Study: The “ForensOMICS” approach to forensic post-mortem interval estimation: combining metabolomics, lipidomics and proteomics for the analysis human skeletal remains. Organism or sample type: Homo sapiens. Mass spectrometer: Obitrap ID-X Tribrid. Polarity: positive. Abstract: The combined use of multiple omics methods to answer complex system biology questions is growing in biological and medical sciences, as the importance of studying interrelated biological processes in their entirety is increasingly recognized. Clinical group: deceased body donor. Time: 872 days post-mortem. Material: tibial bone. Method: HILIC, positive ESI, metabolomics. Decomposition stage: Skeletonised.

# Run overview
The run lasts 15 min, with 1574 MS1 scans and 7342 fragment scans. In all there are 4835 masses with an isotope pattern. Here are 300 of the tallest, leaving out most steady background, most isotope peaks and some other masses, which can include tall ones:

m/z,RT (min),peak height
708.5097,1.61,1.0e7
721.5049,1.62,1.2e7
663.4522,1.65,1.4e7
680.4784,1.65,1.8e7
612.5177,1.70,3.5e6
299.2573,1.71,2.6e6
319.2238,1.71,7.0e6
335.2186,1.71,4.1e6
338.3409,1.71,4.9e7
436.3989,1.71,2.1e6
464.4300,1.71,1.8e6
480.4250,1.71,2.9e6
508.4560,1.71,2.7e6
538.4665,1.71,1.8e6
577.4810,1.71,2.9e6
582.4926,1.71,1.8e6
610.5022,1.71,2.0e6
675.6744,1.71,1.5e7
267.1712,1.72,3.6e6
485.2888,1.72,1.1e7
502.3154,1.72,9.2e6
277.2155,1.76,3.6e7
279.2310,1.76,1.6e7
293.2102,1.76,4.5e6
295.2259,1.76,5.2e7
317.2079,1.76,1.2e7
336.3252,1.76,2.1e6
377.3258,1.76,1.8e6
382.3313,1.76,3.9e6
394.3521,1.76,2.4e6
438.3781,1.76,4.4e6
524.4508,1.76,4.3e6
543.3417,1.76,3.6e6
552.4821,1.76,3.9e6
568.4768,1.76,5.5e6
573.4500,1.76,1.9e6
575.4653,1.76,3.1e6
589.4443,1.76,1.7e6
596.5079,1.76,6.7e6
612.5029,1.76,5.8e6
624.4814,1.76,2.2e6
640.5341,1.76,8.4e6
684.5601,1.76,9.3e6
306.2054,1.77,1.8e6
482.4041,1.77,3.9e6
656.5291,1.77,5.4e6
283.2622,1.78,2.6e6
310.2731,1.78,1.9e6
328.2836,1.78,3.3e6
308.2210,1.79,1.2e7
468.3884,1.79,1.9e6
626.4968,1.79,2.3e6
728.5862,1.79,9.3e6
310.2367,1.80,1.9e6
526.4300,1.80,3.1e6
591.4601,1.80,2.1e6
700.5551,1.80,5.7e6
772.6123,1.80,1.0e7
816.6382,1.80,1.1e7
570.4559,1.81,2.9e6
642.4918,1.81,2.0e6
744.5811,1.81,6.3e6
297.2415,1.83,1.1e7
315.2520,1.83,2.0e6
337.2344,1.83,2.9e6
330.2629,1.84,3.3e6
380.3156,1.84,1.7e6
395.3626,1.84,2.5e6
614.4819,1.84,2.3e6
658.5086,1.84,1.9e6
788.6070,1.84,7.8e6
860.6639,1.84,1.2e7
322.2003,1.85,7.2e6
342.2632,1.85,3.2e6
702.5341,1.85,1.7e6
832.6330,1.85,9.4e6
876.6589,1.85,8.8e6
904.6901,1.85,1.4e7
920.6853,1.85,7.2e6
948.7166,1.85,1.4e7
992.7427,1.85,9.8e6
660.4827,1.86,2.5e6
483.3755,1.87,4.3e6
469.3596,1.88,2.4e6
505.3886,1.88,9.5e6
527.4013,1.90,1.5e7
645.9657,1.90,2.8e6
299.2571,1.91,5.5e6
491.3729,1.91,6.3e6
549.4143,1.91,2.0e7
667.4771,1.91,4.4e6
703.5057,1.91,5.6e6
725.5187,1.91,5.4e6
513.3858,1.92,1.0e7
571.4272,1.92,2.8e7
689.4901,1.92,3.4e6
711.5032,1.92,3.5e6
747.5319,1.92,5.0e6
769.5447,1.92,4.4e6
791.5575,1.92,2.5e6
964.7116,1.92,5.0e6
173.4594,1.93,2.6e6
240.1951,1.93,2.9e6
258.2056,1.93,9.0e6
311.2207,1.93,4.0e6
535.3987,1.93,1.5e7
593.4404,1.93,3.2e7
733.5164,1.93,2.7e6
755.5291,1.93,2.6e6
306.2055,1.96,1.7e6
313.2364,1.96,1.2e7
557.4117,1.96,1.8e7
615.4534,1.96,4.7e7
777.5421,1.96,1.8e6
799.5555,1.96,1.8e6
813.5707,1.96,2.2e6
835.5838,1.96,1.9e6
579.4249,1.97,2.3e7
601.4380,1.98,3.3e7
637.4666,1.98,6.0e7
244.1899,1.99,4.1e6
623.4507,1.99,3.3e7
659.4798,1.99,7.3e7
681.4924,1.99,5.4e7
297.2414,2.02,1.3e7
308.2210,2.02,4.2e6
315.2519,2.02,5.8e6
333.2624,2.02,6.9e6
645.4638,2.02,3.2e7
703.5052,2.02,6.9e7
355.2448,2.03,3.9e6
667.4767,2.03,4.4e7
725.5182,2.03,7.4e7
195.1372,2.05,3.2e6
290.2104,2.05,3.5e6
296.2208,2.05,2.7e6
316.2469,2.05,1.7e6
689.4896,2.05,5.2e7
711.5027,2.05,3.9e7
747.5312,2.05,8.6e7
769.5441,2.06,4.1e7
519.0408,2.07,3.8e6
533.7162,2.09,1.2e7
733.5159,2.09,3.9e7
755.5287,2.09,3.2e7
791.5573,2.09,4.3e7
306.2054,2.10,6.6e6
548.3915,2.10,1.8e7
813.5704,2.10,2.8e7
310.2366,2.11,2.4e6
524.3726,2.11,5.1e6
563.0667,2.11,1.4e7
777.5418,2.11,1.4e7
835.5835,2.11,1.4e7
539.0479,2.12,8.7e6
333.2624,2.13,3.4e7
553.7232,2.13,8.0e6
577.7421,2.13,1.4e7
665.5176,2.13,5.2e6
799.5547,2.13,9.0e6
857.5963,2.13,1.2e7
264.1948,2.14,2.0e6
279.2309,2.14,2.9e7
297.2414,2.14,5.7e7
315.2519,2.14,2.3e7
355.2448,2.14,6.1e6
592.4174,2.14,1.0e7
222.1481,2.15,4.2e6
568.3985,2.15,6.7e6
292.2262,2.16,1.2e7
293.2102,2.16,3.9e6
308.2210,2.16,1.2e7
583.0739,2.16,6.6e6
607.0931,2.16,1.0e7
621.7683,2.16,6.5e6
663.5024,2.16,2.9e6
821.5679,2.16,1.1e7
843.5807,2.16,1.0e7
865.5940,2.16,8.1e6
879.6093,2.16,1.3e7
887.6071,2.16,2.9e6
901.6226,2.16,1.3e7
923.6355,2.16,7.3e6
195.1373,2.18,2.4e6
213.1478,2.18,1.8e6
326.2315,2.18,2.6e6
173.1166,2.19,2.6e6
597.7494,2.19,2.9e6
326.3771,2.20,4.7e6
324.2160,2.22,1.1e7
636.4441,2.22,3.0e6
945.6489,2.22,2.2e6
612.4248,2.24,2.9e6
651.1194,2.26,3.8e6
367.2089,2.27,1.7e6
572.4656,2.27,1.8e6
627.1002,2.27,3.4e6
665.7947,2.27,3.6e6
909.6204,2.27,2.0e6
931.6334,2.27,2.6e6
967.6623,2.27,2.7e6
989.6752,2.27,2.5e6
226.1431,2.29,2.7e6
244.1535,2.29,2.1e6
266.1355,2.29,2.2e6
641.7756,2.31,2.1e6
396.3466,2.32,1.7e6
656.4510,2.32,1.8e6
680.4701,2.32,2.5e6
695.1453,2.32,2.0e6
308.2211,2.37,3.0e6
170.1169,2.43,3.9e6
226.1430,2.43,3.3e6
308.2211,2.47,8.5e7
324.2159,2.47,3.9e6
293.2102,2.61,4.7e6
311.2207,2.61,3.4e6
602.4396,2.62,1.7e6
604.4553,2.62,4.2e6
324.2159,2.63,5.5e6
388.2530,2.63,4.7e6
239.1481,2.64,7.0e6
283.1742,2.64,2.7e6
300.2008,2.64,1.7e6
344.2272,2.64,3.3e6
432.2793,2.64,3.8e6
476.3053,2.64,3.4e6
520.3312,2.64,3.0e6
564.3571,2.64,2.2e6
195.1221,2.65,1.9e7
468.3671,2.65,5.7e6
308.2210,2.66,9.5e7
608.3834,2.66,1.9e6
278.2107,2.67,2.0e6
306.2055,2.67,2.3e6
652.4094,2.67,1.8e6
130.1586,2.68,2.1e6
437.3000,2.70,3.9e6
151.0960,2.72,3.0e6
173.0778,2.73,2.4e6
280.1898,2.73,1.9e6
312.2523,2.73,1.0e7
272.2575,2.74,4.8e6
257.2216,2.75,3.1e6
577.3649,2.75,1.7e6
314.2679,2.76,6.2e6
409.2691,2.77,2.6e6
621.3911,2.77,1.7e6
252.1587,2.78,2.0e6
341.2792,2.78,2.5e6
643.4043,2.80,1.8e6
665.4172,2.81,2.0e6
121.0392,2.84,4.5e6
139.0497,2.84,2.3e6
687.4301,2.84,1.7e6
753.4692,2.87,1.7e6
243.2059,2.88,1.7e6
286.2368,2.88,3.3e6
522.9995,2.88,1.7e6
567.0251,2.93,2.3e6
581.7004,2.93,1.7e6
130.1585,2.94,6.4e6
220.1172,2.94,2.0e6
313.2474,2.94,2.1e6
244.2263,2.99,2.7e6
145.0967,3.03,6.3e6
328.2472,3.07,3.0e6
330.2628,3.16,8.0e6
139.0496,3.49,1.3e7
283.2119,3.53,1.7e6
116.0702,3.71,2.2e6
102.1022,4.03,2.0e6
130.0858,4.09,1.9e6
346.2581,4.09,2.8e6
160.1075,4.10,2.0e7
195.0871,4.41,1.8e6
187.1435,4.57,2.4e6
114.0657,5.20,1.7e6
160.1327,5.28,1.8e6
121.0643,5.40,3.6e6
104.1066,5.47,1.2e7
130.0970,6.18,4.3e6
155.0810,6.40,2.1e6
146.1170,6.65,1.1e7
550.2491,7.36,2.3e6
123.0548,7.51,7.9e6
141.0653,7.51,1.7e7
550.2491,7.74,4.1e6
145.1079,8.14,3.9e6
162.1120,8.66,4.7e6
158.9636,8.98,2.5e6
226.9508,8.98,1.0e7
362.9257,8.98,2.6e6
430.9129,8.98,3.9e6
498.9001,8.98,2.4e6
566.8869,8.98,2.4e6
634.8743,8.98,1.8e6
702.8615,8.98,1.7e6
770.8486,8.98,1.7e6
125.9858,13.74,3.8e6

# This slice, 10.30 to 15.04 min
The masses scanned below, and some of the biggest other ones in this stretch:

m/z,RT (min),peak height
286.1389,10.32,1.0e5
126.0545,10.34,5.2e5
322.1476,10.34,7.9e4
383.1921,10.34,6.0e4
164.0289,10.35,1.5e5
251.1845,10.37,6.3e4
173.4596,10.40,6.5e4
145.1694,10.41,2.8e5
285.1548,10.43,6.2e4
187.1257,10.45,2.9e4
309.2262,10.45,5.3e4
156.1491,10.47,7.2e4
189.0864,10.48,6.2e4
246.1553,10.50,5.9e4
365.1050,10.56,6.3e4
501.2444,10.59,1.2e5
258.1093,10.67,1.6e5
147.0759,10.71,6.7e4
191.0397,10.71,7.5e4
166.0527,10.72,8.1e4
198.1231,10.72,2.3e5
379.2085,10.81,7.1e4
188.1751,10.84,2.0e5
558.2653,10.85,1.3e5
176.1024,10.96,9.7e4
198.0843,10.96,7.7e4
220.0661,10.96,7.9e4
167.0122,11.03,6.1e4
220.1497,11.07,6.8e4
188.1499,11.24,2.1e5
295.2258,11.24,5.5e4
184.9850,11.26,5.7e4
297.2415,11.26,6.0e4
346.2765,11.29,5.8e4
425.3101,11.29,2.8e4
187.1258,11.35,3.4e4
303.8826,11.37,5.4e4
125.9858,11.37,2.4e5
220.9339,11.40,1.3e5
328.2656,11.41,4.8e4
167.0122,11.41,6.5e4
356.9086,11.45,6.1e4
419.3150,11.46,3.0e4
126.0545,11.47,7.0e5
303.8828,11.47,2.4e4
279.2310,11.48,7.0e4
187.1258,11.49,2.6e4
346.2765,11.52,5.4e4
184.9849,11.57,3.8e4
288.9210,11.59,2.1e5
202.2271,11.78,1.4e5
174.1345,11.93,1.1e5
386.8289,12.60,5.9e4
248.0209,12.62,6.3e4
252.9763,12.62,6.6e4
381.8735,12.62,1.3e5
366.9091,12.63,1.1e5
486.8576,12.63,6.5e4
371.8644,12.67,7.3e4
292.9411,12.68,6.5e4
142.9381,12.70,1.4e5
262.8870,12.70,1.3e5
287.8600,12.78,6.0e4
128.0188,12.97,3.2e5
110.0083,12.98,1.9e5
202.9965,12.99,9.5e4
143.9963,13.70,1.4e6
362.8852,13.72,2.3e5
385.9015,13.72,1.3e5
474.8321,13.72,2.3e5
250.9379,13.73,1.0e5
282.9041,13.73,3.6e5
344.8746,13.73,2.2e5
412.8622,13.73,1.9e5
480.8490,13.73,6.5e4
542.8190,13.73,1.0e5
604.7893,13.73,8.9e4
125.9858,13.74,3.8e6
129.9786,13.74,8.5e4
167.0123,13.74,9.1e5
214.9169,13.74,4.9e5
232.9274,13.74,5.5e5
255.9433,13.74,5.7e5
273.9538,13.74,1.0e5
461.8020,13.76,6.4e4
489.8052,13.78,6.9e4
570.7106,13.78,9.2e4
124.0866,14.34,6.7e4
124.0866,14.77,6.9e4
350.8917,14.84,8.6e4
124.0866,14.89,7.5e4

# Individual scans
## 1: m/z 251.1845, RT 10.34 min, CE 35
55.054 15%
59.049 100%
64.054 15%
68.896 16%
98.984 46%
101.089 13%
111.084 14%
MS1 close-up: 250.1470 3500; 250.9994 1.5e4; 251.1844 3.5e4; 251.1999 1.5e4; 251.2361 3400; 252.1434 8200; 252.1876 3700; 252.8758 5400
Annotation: Best ion formula, uncertain: C12H27O5+. Estimated probability 0.68.
Annotated peaks: 59.049 C3H7O+ | 55.054 C4H7+
Structure candidates for C12H26O5 [M+H]+, most likely first: Tetrapropylene glycol, CC(O)COC(C)COC(C)COC(C)CO (20%) | CC(O)COC(C)COCC(C)OCC(C)O (5%) | something else (75%)

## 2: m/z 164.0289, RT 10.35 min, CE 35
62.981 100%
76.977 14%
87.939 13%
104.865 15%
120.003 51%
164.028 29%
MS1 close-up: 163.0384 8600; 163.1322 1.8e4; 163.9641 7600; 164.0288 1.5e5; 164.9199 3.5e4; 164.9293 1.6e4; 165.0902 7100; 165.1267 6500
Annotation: Likely inorganic or metal-containing ion. A better scan would help confirm this. Estimated probability 0.78.

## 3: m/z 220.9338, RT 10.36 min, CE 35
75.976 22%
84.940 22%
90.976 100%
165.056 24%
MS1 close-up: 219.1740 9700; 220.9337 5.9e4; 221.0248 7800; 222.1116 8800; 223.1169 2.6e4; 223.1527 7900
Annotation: Likely inorganic or metal-containing ion. Estimated probability 0.65.

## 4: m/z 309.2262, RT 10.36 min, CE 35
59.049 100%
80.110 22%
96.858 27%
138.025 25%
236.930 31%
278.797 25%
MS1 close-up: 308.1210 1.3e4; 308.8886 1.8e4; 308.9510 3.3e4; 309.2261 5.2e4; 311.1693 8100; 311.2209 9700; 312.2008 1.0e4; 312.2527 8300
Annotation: Best ion formula, uncertain: C15H33O6+. A better scan would help confirm this. Much of the strong signal is not assigned to this ion.

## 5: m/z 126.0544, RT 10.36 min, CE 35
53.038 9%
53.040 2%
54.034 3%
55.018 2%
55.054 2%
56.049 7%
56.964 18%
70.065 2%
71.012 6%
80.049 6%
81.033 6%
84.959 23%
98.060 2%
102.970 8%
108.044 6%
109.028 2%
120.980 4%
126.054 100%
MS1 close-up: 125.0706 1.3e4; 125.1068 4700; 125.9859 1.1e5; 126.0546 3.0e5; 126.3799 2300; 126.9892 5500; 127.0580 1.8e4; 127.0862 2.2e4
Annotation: C6H8NO2+; most likely C6H7NO2 as [M+H]+. No structure assigned.

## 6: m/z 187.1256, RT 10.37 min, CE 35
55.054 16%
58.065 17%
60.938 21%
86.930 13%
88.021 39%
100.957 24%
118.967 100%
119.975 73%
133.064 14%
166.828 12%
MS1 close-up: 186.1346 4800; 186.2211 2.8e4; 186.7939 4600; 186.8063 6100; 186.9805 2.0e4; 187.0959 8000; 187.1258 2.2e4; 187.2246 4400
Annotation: Ion formula C9H19N2S+; adduct and structure open. A better scan would help confirm this. Much of the strong signal is not assigned to this ion. The spectrum may be mixed.

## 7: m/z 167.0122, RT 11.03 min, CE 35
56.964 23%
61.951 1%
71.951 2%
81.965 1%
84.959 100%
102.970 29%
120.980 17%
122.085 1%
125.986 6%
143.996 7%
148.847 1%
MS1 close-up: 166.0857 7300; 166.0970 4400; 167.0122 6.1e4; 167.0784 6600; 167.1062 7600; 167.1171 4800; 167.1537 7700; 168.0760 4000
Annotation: Likely calcium adduct ion: CaC5H7N2O2+. Estimated probability 0.75.

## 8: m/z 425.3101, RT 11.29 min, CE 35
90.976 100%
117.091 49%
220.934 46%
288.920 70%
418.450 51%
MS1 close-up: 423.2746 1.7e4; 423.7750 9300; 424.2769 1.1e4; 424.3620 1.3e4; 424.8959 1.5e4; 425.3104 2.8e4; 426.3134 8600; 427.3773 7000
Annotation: Best ion formula, uncertain: C21H45O8+. A better scan would help confirm this. Much of the strong signal is not assigned to this ion.

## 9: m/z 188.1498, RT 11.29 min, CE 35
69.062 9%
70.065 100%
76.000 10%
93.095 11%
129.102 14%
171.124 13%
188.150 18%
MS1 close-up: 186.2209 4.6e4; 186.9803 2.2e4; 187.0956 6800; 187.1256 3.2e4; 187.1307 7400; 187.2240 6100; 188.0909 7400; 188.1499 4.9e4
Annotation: C7H18N5O+; most likely C7H17N5O as [M+H]+. No structure assigned. Estimated probability 0.88.
Annotated peaks: 188.150 precursor | 171.124 C7H15N4O+ (NH3 lost) | 129.102 C6H13N2O+ (CH5N3 lost) | 70.065 C4H8N+

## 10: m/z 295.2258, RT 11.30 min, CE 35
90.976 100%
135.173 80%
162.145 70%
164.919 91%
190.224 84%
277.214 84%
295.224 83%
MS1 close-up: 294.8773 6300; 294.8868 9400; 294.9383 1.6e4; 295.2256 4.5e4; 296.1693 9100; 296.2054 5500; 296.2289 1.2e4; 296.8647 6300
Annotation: Best ion formula, uncertain: C18H31O3+. Much of the strong signal is not assigned to this ion.

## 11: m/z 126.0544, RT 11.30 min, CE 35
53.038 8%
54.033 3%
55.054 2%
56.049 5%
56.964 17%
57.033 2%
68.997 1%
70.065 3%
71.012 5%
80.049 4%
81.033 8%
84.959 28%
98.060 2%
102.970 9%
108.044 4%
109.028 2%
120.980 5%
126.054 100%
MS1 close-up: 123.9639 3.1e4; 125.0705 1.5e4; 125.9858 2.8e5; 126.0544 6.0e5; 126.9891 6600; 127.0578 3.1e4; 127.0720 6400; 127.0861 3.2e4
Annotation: C6H8NO2+; most likely C6H7NO2 as [M+H]+. No structure assigned.

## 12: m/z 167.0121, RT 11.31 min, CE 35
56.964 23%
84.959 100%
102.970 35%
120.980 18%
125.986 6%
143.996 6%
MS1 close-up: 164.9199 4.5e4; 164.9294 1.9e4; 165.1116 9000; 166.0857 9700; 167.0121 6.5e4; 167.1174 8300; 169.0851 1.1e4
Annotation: Likely calcium adduct ion: CaC5H7N2O2+. Estimated probability 0.75.

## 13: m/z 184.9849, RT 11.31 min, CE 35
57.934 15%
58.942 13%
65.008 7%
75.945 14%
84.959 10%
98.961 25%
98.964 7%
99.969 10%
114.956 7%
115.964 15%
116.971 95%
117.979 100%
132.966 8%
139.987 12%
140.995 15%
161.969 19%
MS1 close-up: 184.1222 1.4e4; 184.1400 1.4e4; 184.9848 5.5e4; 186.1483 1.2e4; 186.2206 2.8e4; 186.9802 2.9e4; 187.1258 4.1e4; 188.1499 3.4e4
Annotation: Likely inorganic or metal-containing ion. Estimated probability 0.80.

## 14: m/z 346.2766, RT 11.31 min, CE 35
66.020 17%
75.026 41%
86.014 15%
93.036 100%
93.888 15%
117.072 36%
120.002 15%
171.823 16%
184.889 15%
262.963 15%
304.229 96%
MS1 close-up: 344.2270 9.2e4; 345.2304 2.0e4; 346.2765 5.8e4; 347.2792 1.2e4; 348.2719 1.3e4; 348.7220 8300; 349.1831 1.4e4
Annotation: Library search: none. Candidate ion formulas, none certain: C19H40NO2S+, score 0.31. Neutral losses: C3H6 to 304.229.

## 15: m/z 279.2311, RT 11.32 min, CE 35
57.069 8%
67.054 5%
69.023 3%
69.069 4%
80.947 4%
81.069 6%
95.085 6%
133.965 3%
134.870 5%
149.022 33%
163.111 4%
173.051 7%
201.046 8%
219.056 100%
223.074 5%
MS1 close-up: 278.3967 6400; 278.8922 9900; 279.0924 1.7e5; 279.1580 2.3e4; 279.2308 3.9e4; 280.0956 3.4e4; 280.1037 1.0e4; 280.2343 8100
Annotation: Ion formula C18H31O2+; adduct and structure open. This ion alone may not settle the call. The spectrum may be mixed.

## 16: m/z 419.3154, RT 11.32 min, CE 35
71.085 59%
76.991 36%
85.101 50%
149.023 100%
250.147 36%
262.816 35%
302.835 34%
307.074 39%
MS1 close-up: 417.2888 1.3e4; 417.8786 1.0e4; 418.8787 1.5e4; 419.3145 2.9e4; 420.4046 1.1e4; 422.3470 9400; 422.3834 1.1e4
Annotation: Ion formula C26H43O4+; adduct and structure open. Estimated probability 0.93. Likely class: Benzene and substituted derivatives. A better scan would help confirm this.
Annotated peaks: 149.023 C8H5O3+ | 85.101 C6H13+ | 71.085 C5H11+
Structure candidates for C26H42O4 [M+H]+, most likely first: Diisononyl phthalate, CC(C)CCCCCCOC(=O)c1ccccc1C(=O)OCCCCCCC(C)C (21%) | bis(2,6-dimethylheptyl) benzene-1,2-dicarboxylate, CC(C)CCCC(C)COC(=O)c1ccccc1C(=O)OCC(C)CCCC(C)C (5%) | Dinonyl phthalate, CCCCCCCCCOC(=O)c1ccccc1C(=O)OCCCCCCCCC (4%) | Octyl decyl phthalate, CCCCCCCCCCOC(=O)c1ccccc1C(=O)OCCCCCCCC (4%) | bis(4,5-dimethylheptyl) benzene-1,2-dicarboxylate, CCC(C)C(C)CCCOC(=O)c1ccccc1C(=O)OCCCC(C)C(C)CC (3%) | something else (63%)

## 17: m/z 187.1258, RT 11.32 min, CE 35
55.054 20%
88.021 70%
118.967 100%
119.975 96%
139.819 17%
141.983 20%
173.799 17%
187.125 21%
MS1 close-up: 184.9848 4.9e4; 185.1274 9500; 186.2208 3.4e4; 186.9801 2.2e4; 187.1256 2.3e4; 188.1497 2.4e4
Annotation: Ion formula C9H19N2S+; adduct and structure open. A better scan would help confirm this. Much of the strong signal is not assigned to this ion.

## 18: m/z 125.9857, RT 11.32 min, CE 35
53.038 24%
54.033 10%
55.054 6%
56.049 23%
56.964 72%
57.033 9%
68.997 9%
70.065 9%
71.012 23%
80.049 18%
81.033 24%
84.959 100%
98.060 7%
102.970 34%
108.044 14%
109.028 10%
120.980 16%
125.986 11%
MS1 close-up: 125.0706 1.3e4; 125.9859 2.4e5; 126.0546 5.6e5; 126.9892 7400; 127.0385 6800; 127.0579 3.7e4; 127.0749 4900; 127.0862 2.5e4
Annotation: Likely calcium adduct ion: CaC3H4NO2+. Estimated probability 0.65. The spectrum may be mixed.

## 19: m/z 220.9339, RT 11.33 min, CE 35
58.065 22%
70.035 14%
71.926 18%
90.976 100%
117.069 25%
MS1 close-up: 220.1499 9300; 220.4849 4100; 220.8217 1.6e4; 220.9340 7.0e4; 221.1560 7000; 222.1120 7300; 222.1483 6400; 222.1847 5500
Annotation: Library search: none. Formula: undetermined.

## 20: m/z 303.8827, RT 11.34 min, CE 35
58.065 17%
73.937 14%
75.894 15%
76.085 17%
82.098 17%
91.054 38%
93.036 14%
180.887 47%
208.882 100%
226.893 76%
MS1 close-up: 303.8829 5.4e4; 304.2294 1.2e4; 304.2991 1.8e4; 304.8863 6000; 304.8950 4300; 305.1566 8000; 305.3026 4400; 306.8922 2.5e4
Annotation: Likely inorganic or metal-containing ion. Estimated probability 0.80.

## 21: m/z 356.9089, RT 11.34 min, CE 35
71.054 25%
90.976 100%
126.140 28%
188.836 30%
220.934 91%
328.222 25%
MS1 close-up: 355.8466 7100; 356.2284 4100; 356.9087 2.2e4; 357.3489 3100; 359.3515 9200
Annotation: Likely inorganic or metal-containing ion. Estimated probability 0.65.

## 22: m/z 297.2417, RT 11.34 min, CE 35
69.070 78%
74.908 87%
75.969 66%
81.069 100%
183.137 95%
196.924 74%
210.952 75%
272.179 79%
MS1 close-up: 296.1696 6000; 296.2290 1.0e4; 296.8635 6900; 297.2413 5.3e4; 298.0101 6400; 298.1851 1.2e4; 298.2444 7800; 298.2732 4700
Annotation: Tentatively the lipid FA 18:2;O (C18H32O3, [M+H]+). Much of the strong signal is not assigned to this ion.

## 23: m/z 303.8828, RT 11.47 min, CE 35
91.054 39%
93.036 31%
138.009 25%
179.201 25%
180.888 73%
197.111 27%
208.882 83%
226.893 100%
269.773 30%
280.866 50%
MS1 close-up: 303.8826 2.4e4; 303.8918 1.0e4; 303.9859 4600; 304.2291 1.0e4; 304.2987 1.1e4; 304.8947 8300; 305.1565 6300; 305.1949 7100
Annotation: Likely inorganic or metal-containing ion. Estimated probability 0.80. The spectrum may be mixed.

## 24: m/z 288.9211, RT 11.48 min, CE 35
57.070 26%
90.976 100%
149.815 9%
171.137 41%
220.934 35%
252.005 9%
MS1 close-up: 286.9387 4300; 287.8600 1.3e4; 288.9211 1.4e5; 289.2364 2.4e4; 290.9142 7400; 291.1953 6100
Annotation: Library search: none. Formula: undetermined.

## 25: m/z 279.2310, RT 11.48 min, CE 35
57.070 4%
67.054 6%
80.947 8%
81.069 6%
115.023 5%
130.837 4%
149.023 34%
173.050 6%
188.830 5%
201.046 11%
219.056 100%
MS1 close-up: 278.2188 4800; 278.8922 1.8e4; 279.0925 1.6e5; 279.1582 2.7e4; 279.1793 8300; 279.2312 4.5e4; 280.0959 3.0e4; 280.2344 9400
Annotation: Ion formula C18H31O2+; adduct and structure open. This ion alone may not settle the call. The spectrum may be mixed.

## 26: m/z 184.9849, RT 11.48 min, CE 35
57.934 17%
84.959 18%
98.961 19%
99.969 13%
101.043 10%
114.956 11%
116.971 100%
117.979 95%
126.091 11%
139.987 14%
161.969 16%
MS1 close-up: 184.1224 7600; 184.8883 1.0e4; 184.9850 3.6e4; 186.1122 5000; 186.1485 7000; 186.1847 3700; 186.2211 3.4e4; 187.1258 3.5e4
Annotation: Likely inorganic or metal-containing ion. Estimated probability 0.80.

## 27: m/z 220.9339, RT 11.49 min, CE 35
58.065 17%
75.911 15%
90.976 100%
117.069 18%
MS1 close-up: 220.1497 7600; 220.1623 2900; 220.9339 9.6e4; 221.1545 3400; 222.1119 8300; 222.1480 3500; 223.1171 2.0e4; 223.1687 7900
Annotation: Likely inorganic or metal-containing ion. Estimated probability 0.65.

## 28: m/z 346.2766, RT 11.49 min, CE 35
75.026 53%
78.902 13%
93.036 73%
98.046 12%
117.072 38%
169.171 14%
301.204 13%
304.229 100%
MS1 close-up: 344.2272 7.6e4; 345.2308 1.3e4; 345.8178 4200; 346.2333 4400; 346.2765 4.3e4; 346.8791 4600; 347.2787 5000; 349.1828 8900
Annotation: Best ion formula, uncertain: C19H40NO2S+. A better scan would help confirm this. Estimated probability 0.78.
Annotated peaks: 304.229 C16H34NO2S+ (C3H6 lost) | 117.072 C6H13S+ | 93.036 C3H9OS+ | 75.026 C3H7S+

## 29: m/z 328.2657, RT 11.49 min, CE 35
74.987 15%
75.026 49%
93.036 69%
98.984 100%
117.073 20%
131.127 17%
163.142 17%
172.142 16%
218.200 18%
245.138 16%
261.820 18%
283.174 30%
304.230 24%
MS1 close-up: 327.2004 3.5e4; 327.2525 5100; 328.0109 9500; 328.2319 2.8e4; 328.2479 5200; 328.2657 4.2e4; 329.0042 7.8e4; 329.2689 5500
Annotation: Best ion formula, uncertain: C19H38NOS+. This ion alone may not settle the call. Much of the strong signal is not assigned to this ion. The spectrum may be mixed.

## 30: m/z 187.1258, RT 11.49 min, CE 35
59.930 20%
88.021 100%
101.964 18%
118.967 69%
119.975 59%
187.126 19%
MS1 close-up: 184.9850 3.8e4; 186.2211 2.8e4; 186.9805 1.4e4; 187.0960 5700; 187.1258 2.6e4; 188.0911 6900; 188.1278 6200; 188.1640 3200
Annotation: Ion formula C9H19N2S+; adduct and structure open. A better scan would help confirm this. Much of the strong signal is not assigned to this ion.

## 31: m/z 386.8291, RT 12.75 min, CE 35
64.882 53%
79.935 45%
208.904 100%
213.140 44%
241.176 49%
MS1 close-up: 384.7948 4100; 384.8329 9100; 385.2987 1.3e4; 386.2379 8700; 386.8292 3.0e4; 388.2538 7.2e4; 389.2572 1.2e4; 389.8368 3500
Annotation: Likely inorganic or metal-containing ion. Estimated probability 0.65.

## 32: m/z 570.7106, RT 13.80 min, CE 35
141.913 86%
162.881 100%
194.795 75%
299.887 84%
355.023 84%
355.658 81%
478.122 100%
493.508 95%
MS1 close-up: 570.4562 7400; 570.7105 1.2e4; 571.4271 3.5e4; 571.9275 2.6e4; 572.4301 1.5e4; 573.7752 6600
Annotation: Likely inorganic or metal-containing ion. Estimated probability 0.65.

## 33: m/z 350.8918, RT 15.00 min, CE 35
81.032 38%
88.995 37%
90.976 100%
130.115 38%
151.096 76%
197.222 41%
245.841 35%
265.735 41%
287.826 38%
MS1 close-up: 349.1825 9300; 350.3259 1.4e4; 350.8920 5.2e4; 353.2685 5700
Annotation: Likely inorganic or metal-containing ion. A better scan would help confirm this. Estimated probability 0.78.

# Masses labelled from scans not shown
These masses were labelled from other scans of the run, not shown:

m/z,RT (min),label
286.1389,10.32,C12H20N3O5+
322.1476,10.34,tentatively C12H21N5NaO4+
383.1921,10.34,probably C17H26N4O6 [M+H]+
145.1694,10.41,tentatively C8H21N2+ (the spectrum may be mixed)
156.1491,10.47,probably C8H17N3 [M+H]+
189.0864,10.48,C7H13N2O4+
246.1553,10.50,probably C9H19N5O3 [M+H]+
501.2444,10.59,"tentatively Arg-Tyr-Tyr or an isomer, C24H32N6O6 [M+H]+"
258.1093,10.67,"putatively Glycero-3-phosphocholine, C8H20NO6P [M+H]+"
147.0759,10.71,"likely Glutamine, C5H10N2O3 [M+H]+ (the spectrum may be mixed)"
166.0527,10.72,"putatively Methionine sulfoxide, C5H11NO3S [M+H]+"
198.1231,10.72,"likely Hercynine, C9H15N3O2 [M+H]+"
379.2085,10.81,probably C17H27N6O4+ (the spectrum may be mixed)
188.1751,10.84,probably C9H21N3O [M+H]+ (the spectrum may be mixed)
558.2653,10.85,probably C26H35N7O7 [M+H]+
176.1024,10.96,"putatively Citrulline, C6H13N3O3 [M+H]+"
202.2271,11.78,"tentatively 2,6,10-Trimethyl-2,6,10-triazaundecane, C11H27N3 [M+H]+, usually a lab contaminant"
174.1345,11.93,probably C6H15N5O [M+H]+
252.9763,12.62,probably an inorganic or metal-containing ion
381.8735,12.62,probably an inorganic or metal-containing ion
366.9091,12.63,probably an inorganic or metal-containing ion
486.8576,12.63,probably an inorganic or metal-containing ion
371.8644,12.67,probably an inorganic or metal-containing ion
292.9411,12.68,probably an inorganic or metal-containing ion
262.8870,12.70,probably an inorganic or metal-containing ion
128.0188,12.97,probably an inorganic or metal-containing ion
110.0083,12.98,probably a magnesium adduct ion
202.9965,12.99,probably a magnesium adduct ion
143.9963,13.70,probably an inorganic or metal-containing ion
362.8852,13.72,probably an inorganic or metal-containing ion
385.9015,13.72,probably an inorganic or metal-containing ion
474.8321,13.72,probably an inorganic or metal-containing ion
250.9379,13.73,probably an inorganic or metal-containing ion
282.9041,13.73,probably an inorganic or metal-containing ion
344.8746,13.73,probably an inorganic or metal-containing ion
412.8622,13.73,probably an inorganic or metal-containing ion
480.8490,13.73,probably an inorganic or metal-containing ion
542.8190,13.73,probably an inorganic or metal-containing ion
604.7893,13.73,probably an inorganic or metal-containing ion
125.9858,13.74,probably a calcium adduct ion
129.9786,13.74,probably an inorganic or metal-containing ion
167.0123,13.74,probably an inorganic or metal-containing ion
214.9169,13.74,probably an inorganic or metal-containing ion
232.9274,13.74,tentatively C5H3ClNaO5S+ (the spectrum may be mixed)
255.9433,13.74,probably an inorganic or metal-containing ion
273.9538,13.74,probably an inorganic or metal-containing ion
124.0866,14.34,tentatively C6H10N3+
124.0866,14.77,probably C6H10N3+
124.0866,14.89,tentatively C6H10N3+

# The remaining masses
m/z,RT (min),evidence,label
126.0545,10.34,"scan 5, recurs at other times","probably C6H7NO2 [M+H]+ (perhaps background, or a peak's tail)"
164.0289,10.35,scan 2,probably an inorganic or metal-containing ion
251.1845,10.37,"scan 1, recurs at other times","tentatively C12H27O5+ (perhaps background, or a peak's tail)"
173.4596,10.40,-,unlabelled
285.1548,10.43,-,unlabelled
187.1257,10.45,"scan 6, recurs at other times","probably C9H19N2S+ (the spectrum may be mixed) (perhaps background, or a peak's tail)"
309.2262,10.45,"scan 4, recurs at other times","tentatively C15H33O6+ (the spectrum may be mixed) (perhaps background, or a peak's tail)"
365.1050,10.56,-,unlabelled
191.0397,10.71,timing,probably [M+2Na-H]+ of the molecule that gives 147.0759 (likely Glutamine)
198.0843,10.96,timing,probably [M+Na]+ of the molecule that gives 176.1024 (putatively Citrulline)
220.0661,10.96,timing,probably [M+2Na-H]+ of the molecule that gives 176.1024 (putatively Citrulline)
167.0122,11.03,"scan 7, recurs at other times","probably a calcium adduct ion (perhaps background, or a peak's tail)"
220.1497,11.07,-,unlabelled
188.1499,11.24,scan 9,probably C7H17N5O [M+H]+
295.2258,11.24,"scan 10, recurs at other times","tentatively C18H31O3+ (the spectrum may be mixed) (perhaps background, or a peak's tail)"
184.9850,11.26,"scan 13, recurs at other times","probably an inorganic or metal-containing ion (perhaps background, or a peak's tail)"
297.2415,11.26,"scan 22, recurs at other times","tentatively FA 18:2;O, C18H32O3 [M+H]+ (the spectrum may be mixed) (perhaps background, or a peak's tail)"
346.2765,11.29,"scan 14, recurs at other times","unlabelled (perhaps background, or a peak's tail)"
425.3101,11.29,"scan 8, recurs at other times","tentatively C21H45O8+ (the spectrum may be mixed) (perhaps background, or a peak's tail)"
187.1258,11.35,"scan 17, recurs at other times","probably C9H19N2S+ (the spectrum may be mixed) (perhaps background, or a peak's tail)"
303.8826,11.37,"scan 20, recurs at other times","probably an inorganic or metal-containing ion (perhaps background, or a peak's tail)"
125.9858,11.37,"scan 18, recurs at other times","probably a calcium adduct ion (perhaps background, or a peak's tail)"
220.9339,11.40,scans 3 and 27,probably an inorganic or metal-containing ion
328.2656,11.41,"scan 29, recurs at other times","tentatively C19H38NOS+ (the spectrum may be mixed) (perhaps background, or a peak's tail)"
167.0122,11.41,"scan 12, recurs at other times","probably a calcium adduct ion (perhaps background, or a peak's tail)"
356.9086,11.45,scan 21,probably an inorganic or metal-containing ion
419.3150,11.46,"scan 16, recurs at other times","probably C26H43O4+ (perhaps background, or a peak's tail)"
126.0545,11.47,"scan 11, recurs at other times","probably C6H7NO2 [M+H]+ (perhaps background, or a peak's tail)"
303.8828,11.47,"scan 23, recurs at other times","probably an inorganic or metal-containing ion (perhaps background, or a peak's tail)"
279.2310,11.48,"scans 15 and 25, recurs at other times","probably C18H31O2+ (the spectrum may be mixed) (perhaps background, or a peak's tail)"
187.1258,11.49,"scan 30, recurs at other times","probably C9H19N2S+ (the spectrum may be mixed) (perhaps background, or a peak's tail)"
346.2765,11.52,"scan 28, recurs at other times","tentatively C19H40NO2S+ (perhaps background, or a peak's tail)"
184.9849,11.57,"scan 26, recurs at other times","probably an inorganic or metal-containing ion (perhaps background, or a peak's tail)"
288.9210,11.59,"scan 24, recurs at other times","unlabelled (perhaps background, or a peak's tail)"
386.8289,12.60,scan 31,probably an inorganic or metal-containing ion
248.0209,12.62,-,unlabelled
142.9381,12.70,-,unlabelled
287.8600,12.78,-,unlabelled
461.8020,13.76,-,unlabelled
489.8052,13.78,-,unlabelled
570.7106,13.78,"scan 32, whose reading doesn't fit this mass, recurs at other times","unlabelled (perhaps background, or a peak's tail)"
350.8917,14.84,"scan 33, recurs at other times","probably an inorganic or metal-containing ion (perhaps background, or a peak's tail)"

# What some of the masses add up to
- At 10.71 min, 2 masses probably come from one molecule, likely Glutamine (C5H10N2O3): 147.0759 [M+H]+ and 191.0397 [M+2Na-H]+.
- At 10.96 min, 3 masses probably come from one molecule, putatively Citrulline (C6H13N3O3): 176.1024 [M+H]+, 198.0843 [M+Na]+ and 220.0661 [M+2Na-H]+.